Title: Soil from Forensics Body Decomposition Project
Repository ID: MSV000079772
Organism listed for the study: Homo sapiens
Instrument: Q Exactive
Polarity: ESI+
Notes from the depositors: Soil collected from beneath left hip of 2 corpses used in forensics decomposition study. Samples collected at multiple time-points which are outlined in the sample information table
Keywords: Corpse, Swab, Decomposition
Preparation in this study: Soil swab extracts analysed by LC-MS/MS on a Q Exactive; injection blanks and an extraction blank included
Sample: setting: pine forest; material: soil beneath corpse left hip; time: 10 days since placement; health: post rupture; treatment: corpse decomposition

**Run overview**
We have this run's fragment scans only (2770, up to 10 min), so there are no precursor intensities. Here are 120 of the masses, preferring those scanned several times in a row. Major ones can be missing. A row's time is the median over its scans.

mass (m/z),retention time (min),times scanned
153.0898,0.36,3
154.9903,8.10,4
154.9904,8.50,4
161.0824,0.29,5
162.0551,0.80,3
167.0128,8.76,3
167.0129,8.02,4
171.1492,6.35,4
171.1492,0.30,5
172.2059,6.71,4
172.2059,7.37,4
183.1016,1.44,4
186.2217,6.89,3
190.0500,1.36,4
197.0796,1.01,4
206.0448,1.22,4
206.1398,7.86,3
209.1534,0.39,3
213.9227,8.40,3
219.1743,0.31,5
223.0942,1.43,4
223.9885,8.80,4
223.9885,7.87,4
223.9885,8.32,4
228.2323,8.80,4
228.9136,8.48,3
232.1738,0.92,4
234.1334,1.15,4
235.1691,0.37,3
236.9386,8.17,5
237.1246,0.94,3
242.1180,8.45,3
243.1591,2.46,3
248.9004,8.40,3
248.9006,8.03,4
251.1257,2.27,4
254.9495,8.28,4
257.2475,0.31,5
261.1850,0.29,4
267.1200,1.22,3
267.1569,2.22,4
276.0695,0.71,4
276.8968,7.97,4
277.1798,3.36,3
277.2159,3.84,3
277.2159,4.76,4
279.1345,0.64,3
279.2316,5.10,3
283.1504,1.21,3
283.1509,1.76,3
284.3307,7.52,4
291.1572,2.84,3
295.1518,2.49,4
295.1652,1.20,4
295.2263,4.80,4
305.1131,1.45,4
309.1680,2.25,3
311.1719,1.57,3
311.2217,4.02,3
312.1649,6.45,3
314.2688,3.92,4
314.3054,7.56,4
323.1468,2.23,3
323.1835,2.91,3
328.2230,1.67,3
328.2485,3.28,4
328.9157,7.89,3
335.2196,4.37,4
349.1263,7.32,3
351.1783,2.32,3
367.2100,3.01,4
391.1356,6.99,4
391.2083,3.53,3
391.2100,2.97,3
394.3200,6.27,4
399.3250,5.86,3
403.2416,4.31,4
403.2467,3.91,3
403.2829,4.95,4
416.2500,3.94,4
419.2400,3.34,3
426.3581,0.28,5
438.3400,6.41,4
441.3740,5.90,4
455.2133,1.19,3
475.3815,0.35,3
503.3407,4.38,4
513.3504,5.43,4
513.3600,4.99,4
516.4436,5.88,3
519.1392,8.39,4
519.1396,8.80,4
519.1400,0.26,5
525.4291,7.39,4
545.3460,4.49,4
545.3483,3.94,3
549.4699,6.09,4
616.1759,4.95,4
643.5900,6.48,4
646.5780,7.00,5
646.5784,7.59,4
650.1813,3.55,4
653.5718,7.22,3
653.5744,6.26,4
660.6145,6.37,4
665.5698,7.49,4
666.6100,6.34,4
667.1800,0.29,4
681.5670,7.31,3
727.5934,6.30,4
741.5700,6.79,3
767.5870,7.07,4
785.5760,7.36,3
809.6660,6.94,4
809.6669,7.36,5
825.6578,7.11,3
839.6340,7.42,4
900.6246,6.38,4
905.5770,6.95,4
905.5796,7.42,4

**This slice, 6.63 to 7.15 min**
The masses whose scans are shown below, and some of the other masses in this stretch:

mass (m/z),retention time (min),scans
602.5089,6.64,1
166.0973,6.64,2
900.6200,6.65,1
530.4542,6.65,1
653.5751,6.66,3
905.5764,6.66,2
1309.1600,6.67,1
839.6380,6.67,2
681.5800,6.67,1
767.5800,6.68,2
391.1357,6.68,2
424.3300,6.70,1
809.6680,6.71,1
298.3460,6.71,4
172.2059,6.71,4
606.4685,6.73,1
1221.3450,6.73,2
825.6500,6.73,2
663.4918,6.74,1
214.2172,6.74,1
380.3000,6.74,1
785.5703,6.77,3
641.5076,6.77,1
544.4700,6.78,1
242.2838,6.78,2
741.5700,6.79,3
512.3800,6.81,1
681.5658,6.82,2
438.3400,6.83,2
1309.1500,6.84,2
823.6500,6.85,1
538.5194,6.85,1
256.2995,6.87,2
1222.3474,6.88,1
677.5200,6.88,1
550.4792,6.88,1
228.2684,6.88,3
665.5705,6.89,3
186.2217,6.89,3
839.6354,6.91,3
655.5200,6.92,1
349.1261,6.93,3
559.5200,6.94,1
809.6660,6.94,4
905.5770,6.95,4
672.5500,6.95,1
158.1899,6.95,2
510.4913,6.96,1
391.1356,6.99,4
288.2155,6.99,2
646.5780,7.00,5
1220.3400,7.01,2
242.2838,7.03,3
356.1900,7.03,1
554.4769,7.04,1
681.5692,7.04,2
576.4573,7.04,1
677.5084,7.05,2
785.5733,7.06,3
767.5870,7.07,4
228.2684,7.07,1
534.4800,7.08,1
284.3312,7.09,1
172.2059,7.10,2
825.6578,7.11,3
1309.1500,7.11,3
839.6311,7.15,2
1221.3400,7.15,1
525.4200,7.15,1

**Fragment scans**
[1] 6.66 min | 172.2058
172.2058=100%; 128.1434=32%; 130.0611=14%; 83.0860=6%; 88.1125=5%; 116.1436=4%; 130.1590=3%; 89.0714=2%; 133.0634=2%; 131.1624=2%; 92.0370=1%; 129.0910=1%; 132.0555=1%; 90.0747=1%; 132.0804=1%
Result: C11H26N+; most likely C11H25N as [M+H]+. No structure assigned. Confidence 0.92. Likely class: Organonitrogen compounds.
Peak formulas, by exact mass:
83.0860 = C6H11+
88.1125 = C5H14N+ (C6H12 lost)
116.1436 = C7H18N+ (C4H8 lost)
128.1434 = C8H18N+ (C3H8 lost)
130.1590 = C8H20N+ (C3H6 lost)
172.2058 = C11H26N+ precursor

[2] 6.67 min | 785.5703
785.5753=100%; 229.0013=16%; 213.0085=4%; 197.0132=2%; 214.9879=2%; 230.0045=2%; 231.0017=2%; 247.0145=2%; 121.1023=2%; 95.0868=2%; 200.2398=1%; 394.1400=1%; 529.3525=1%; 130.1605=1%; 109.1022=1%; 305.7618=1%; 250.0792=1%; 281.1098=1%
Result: By mass alone: 109.1022 C8H13+, 95.0868 C7H11+.

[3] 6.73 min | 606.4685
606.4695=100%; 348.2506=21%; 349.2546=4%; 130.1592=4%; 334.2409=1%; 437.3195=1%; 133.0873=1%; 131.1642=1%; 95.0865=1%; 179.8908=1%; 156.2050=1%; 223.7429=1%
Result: Best ion formula, uncertain: C34H65NNaO6+. Confidence 0.66.
Peak formulas, by exact mass:
130.1592 = C8H20N+
348.2506 = C19H35NNaO3+
606.4695 = C34H65NNaO6+ precursor

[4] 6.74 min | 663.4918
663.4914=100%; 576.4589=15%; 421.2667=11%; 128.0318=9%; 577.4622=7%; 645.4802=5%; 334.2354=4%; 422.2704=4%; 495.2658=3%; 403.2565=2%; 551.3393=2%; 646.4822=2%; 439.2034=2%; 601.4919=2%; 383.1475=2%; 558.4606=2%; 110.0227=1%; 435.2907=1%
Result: Tentatively Topostin D (D640), CCCCCCCCCCCCCC(CC(=O)NCC(=O)NC(CO)C(=O)O)OC(=O)CCCCCCCCCCCC(C)C or a related isomer (C36H68N2O7, [M+Na]+). Confidence 0.52. Likely class: Carboxylic acids and derivatives.
Peak formulas, by exact mass:
128.0318 = C3H7NNaO3+
334.2354 = C18H33NNaO3+
403.2565 = C21H36N2NaO4+
421.2667 = C21H38N2NaO5+
576.4589 = C33H63NNaO5+ (C3H5NO2 lost)
601.4919 = C35H66N2NaO4+ (CH2O3 lost)
645.4802 = C36H66N2NaO6+ (H2O lost)
663.4914 = C36H68N2NaO7+ precursor

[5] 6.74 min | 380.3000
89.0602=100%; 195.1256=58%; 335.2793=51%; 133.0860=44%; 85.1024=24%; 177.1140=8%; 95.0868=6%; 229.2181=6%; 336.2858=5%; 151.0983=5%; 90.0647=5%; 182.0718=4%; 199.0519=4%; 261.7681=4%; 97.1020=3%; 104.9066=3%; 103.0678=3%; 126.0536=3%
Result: Composition C19H42NO6+; not identified further. Confidence 0.99. Likely class: Carboxylic acids and derivatives.
Peak formulas, by exact mass:
85.1024 = C6H13+
89.0602 = C4H9O2+
95.0868 = C7H11+
195.1256 = C11H17NO2+•
229.2181 = C14H29O2+
335.2793 = C18H39O5+ (CH3NO lost)

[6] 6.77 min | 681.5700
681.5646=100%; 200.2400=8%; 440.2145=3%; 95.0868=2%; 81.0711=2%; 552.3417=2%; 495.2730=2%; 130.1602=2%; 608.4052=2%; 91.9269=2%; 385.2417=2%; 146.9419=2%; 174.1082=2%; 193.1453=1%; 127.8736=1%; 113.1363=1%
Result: By mass alone: 130.1602 C8H20N+, 95.0868 C7H11+, 81.0711 C6H9+.

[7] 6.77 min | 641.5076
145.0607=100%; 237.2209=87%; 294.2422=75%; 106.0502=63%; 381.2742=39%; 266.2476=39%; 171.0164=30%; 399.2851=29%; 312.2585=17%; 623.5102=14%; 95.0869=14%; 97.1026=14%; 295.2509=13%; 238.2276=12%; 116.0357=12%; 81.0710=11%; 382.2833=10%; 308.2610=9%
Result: Elutes with scan 4, and the two masses fit one molecule, C36H68N2O7, as [M+Na]+ there and [M+H]+ here. The ion is then C36H69N2O7+.
Ranked candidates for C36H68N2O7 [M+H]+:
CC(C)CCCCCCCCCCCC(=O)OC(CCCCCCCCCCC(C)C)CC(=O)NCC(=O)NC(CO)C(=O)O 10%
Topostin D (D640), CCCCCCCCCCCCCC(CC(=O)NCC(=O)NC(CO)C(=O)O)OC(=O)CCCCCCCCCCCC(C)C 8%
not listed 82%
Peak formulas, by exact mass:
81.0710 = C6H9+
106.0502 = C3H8NO3+
145.0607 = C5H9N2O3+
171.0164 = C6H5NO5+•
237.2209 = C16H29O+
266.2476 = C17H32NO+
294.2422 = C18H32NO2+
308.2610 = C19H34NO2+
312.2585 = C21H32N2+•
381.2742 = C21H37N2O4+
399.2851 = C21H39N2O5+

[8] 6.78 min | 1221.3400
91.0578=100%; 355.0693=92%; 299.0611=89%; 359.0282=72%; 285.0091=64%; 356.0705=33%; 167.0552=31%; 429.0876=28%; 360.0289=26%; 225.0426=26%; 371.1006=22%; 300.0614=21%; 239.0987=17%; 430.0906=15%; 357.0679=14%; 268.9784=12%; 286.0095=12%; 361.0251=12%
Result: Reads as siloxane background ion. Confidence 0.95.

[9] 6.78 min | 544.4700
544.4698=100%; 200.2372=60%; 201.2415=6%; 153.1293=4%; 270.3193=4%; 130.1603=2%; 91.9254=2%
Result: Ranked ion formulas (unconfirmed): C35H62NO3+, score 0.41.

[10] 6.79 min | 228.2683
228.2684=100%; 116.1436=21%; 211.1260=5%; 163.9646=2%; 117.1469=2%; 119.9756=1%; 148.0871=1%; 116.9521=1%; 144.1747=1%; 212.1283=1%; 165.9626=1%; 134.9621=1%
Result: Composition C15H34N+; not identified further. Confidence 1.00. Likely class: Organonitrogen compounds.
Peak formulas, by exact mass:
116.1436 = C7H18N+
228.2684 = C15H34N+ precursor

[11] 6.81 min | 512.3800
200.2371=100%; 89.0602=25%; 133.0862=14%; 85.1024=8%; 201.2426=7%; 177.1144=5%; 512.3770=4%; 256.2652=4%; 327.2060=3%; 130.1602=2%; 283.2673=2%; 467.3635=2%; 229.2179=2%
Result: By mass alone: 89.0602 C4H9O2+, 85.1024 C6H13+.

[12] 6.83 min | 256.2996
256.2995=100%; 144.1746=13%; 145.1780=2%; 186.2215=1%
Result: Composition C17H38N+; not identified further. Confidence 1.00. Likely class: Organonitrogen compounds.
Peak formulas, by exact mass:
144.1746 = C9H22N+
186.2215 = C12H28N+ (C5H10 lost)
256.2995 = C17H38N+ precursor

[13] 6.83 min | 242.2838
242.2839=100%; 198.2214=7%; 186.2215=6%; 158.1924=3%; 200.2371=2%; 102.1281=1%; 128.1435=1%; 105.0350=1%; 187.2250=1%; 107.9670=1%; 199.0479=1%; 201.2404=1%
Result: Composition C16H36N+; not identified further. Confidence 0.99. Likely class: Organonitrogen compounds.
Peak formulas, by exact mass:
102.1281 = C6H16N+
128.1435 = C8H18N+
186.2215 = C12H28N+ (C4H8 lost)
198.2214 = C13H28N+ (C3H8 lost)
200.2371 = C13H30N+ (C3H6 lost)
242.2839 = C16H36N+ precursor

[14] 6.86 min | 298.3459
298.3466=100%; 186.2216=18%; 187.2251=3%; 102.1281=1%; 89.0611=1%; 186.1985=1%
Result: Composition C20H44N+; not identified further. Confidence 0.97. Likely class: Organonitrogen compounds.
Peak formulas, by exact mass:
102.1281 = C6H16N+
186.2216 = C12H28N+
298.3466 = C20H44N+ precursor

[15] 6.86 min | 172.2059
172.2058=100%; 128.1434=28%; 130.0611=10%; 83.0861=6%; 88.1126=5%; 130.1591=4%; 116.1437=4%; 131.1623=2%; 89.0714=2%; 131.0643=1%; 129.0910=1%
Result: C11H26N+; most likely C11H25N as [M+H]+. No structure assigned. Confidence 0.92. Likely class: Organonitrogen compounds.
Peak formulas, by exact mass:
83.0861 = C6H11+
88.1126 = C5H14N+ (C6H12 lost)
116.1437 = C7H18N+ (C4H8 lost)
128.1434 = C8H18N+ (C3H8 lost)
130.1591 = C8H20N+ (C3H6 lost)
172.2058 = C11H26N+ precursor

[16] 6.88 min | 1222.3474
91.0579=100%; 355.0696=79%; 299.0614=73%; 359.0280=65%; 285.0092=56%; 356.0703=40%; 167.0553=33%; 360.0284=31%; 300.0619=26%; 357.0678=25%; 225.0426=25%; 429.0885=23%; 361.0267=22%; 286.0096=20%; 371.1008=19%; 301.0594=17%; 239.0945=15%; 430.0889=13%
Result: Reads as siloxane background ion. Confidence 0.95.

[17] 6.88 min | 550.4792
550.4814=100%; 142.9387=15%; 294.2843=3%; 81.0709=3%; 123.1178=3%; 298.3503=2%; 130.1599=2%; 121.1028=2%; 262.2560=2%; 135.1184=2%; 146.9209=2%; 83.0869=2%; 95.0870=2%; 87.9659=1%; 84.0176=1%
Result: By mass alone: 130.1599 C8H20N+, 123.1178 C9H15+, 81.0709 C6H9+.

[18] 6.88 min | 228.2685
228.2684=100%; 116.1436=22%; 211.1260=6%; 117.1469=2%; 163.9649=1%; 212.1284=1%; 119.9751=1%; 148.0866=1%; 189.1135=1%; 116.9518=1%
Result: Composition C15H34N+; not identified further. Confidence 1.00. Likely class: Organonitrogen compounds.
Peak formulas, by exact mass:
116.1436 = C7H18N+
228.2684 = C15H34N+ precursor

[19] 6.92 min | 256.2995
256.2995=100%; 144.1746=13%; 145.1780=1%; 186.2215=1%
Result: Composition C17H38N+; not identified further. Confidence 1.00. Likely class: Organonitrogen compounds.
Peak formulas, by exact mass:
144.1746 = C9H22N+
186.2215 = C12H28N+ (C5H10 lost)
256.2995 = C17H38N+ precursor

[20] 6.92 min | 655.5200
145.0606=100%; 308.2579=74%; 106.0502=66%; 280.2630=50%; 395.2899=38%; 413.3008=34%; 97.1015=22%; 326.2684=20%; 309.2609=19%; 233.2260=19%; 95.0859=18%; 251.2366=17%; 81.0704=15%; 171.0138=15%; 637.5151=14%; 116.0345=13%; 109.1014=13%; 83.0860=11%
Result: C37H71N2O7+; most likely C37H70N2O7 as [M+H]+. No structure assigned. Confidence 0.97.
Peak formulas, by exact mass:
81.0704 = C6H9+
83.0860 = C6H11+
95.0859 = C7H11+
97.1015 = C7H13+
106.0502 = C3H8NO3+
109.1014 = C8H13+
116.0345 = C4H6NO3+
145.0606 = C5H9N2O3+
233.2260 = C17H29+
251.2366 = C17H31O+
280.2630 = C18H34NO+
308.2579 = C19H34NO2+
326.2684 = C19H36NO3+
395.2899 = C22H39N2O4+
413.3008 = C22H41N2O5+
637.5151 = C37H69N2O6+ (H2O lost)

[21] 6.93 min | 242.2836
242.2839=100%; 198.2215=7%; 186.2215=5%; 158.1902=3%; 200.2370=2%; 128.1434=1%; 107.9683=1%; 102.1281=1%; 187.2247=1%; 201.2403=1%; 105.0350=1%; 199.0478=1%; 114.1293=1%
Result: Composition C16H36N+; not identified further. Confidence 0.99. Likely class: Organonitrogen compounds.
Peak formulas, by exact mass:
102.1281 = C6H16N+
128.1434 = C8H18N+
158.1902 = C10H24N+ (C6H12 lost)
186.2215 = C12H28N+ (C4H8 lost)
198.2215 = C13H28N+ (C3H8 lost)
200.2370 = C13H30N+ (C3H6 lost)
242.2839 = C16H36N+ precursor

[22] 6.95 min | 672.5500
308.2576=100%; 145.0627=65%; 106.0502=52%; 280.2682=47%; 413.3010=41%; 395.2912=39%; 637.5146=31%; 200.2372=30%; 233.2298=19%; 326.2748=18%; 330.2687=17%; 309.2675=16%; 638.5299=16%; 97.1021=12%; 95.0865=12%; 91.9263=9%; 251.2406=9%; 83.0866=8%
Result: Elutes with scan 20, and the two masses fit one molecule, C37H70N2O7, as [M+H]+ there and [M+NH4]+ here. Tentatively CC(C)CCCCCCCCCCCC(=O)OC(CCCCCCCCCCCC(C)C)CC(=O)NCC(=O)NC(CO)C(=O)O or a related isomer (C37H70N2O7, [M+NH4]+). Confidence 0.52. Likely class: Carboxylic acids and derivatives.
Ranked candidates for C37H70N2O7 [M+NH4]+:
CC(C)CCCCCCCCCCCC(=O)OC(CCCCCCCCCCCC(C)C)CC(=O)NCC(=O)NC(CO)C(=O)O 20%
not listed 80%
Peak formulas, by exact mass:
83.0866 = C6H11+
95.0865 = C7H11+
97.1021 = C7H13+
106.0502 = C3H8NO3+
145.0627 = C8H7N3+•
200.2372 = C13H30N+
308.2576 = C19H34NO2+
330.2687 = C21H34N2O+•
413.3010 = C22H41N2O5+
637.5146 = C37H69N2O6+ (H2O + NH3 lost)

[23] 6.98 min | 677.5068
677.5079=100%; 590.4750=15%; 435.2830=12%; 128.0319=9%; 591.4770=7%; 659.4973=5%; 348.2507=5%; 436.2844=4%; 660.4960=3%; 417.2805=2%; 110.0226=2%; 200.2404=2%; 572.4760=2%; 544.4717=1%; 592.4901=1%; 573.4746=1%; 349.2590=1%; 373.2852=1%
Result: C37H70N2NaO7+; most likely C37H70N2O7 as [M+Na]+. No structure assigned. Confidence 0.95.
Ranked candidates for C37H70N2O7 [M+Na]+:
CC(C)CCCCCCCCCCCC(=O)OC(CCCCCCCCCCCC(C)C)CC(=O)NCC(=O)NC(CO)C(=O)O 50%
NAGlySer 15:0/17:0, CCCCCCCCCCCCCCC(=O)OC(CCCCCCCC)CCCCCCCC(=O)NCC(=O)NC(CO)C(=O)O 11%
CCCC(C)CCCCCCCCCC(CC(=O)NCC(=O)NC(CO)C(=O)O)OC(=O)CCCCCCCCCCCC(C)C 4%
not listed 35%
Peak formulas, by exact mass:
128.0319 = C3H7NNaO3+
348.2507 = C19H35NNaO3+
417.2805 = C20H42NaO7+
435.2830 = C22H40N2NaO5+
573.4746 = C33H65O7+
591.4770 = C35H63N2O5+
592.4901 = C34H67NNaO5+ (C3H3NO2 lost)
659.4973 = C37H68N2NaO6+ (H2O lost)
677.5079 = C37H70N2NaO7+ precursor

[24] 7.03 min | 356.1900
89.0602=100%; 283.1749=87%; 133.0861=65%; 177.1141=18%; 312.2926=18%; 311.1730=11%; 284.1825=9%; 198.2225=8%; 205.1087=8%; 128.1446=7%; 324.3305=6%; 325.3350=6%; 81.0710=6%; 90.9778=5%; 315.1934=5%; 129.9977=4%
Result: By mass alone: 128.1446 C8H18N+, 89.0602 C4H9O2+, 81.0710 C6H9+. Ranked ion formulas (unconfirmed): C14H30NO9+, score 0.38; C18H30NO4S+, score 0.10.

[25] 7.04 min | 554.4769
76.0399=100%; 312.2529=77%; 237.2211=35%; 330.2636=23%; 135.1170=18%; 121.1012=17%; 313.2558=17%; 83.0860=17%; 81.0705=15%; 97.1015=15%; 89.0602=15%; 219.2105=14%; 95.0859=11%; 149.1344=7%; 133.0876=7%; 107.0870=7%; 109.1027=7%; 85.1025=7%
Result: C33H64NO5+; most likely C33H63NO5 as [M+H]+. No structure assigned. Confidence 0.99. Likely class: Carboxylic acids and derivatives.
Ranked candidates for C33H63NO5 [M+H]+:
Topostin B-553, CCCCCCCCCCCCCC(CC(=O)NCC(=O)O)OC(=O)CCCCCCCCCCCC(C)C 10%
CC(C)CCCCCCCCCCCC(=O)OC(CCCCCCCCCCC(C)C)CC(=O)NCC(=O)O 5%
not listed 85%
Peak formulas, by exact mass:
76.0399 = C2H6NO2+
81.0705 = C6H9+
83.0860 = C6H11+
95.0859 = C7H11+
97.1015 = C7H13+
219.2105 = C16H27+
237.2211 = C16H29O+
312.2529 = C18H34NO3+
330.2636 = C18H36NO4+

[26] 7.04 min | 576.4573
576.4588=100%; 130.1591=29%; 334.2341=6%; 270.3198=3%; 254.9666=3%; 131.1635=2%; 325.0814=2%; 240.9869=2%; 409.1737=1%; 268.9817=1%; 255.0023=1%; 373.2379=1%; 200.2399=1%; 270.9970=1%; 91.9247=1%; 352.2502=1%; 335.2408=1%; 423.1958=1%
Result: Appears at about the same time as scan 25, and together they fit one molecule, C33H63NO5, as [M+H]+ there and [M+Na]+ here. Tentatively CC(C)CCCCCCCCCCCC(=O)OC(CCCCCCCCCCC(C)C)CC(=O)NCC(=O)O or a related isomer (C33H63NO5, [M+Na]+). Confidence 0.52. Likely class: Carboxylic acids and derivatives. This ion alone may not settle the call.
Peak formulas, by exact mass:
130.1591 = C8H20N+
334.2341 = C18H33NNaO3+
576.4588 = C33H63NNaO5+ precursor

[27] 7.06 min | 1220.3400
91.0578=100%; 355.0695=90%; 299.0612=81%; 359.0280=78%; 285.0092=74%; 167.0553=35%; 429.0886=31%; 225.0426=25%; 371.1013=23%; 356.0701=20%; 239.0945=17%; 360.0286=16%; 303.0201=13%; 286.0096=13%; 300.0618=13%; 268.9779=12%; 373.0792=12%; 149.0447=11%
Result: Reads as siloxane background ion. Confidence 0.95.

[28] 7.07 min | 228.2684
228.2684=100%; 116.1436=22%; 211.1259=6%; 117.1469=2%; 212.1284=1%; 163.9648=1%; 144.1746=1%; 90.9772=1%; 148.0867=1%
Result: Composition C15H34N+; not identified further. Confidence 1.00. Likely class: Organonitrogen compounds.
Peak formulas, by exact mass:
116.1436 = C7H18N+
228.2684 = C15H34N+ precursor

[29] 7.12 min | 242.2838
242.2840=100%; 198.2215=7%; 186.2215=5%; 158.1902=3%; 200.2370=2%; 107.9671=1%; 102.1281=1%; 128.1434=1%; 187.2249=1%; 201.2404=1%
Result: Composition C16H36N+; not identified further. Confidence 0.99. Likely class: Organonitrogen compounds.
Peak formulas, by exact mass:
102.1281 = C6H16N+
128.1434 = C8H18N+
158.1902 = C10H24N+ (C6H12 lost)
186.2215 = C12H28N+ (C4H8 lost)
198.2215 = C13H28N+ (C3H8 lost)
200.2370 = C13H30N+ (C3H6 lost)
242.2840 = C16H36N+ precursor

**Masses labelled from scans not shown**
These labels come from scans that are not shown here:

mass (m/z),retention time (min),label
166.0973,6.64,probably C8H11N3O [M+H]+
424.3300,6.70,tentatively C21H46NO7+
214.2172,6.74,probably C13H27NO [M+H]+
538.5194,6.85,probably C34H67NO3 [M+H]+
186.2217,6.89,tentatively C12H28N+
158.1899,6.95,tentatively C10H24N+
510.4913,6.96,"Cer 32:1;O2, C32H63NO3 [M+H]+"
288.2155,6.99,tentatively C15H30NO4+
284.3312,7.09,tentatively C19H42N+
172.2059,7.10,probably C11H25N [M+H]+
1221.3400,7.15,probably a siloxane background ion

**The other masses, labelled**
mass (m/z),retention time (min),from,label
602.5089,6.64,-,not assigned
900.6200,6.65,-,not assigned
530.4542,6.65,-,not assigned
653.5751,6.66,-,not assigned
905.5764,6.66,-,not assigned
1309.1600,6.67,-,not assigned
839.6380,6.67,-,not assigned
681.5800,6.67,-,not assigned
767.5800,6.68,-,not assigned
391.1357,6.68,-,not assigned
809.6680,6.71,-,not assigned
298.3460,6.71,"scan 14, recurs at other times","C20H44N+ (perhaps background, or a peak's tail)"
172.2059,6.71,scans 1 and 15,probably C11H25N [M+H]+
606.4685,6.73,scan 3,tentatively C34H65NNaO6+
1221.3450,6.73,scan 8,probably a siloxane background ion
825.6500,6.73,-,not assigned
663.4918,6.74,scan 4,"tentatively Topostin D (D640) or an isomer, C36H68N2O7 [M+Na]+"
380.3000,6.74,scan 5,C19H42NO6+
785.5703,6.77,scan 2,not assigned
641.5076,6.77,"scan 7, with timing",probably [M+H]+ of the molecule that gives 663.4918 (tentatively Topostin D (D640) or an isomer)
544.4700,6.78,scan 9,not assigned
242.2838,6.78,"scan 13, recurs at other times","C16H36N+ (perhaps background, or a peak's tail)"
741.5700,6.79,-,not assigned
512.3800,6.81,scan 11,not assigned
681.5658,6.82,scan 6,not assigned
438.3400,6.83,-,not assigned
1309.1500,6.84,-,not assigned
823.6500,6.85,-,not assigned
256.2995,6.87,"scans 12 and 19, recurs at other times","C17H38N+ (perhaps background, or a peak's tail)"
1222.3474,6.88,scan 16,probably a siloxane background ion
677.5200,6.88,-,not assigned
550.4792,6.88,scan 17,not assigned
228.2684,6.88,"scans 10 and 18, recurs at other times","C15H34N+ (perhaps background, or a peak's tail)"
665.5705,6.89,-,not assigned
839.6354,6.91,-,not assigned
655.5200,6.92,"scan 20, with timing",probably [M+H]+ of the molecule that gives 672.5500 (C37H70N2O7)
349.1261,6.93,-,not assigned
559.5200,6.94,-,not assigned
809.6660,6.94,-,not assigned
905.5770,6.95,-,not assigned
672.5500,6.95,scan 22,"tentatively CC(C)CCCCCCCCCCCC(=O)OC(CCCCCCCCCCCC(C)C)CC(=O)NCC(=O)NC(CO)C(=O)O or an isomer, C37H70N2O7 [M+NH4]+"
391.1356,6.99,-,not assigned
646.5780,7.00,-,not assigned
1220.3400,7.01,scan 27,probably a siloxane background ion
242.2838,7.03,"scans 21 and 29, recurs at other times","C16H36N+ (perhaps background, or a peak's tail)"
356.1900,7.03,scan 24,not assigned
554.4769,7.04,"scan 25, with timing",probably [M+H]+ of the molecule that gives 576.4573 (C33H63NO5)
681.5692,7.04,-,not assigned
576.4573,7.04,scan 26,"tentatively CC(C)CCCCCCCCCCCC(=O)OC(CCCCCCCCCCC(C)C)CC(=O)NCC(=O)O or an isomer, C33H63NO5 [M+Na]+"
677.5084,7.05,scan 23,probably C37H70N2O7 [M+Na]+
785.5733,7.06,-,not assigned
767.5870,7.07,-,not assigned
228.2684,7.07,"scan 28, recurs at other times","C15H34N+ (perhaps background, or a peak's tail)"
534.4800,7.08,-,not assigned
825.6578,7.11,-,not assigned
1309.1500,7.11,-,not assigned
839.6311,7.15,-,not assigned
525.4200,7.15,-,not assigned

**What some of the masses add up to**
- At 6.74 min, 2 masses probably come from one molecule, tentatively Topostin D (D640) or an isomer (C36H68N2O7): 663.4918 [M+Na]+ and 641.5076 [M+H]+.
- At 6.95 min, 2 masses probably come from one molecule, tentatively CC(C)CCCCCCCCCCCC(=O)OC(CCCCCCCCCCCC(C)C)CC(=O)NCC(=O)NC(CO)C(=O)O or an isomer (C37H70N2O7): 672.5500 [M+NH4]+ and 655.5200 [M+H]+.
- At 7.04 min, 2 masses probably come from one molecule, tentatively CC(C)CCCCCCCCCCCC(=O)OC(CCCCCCCCCCC(C)C)CC(=O)NCC(=O)O or an isomer (C33H63NO5): 576.4573 [M+Na]+ and 554.4769 [M+H]+.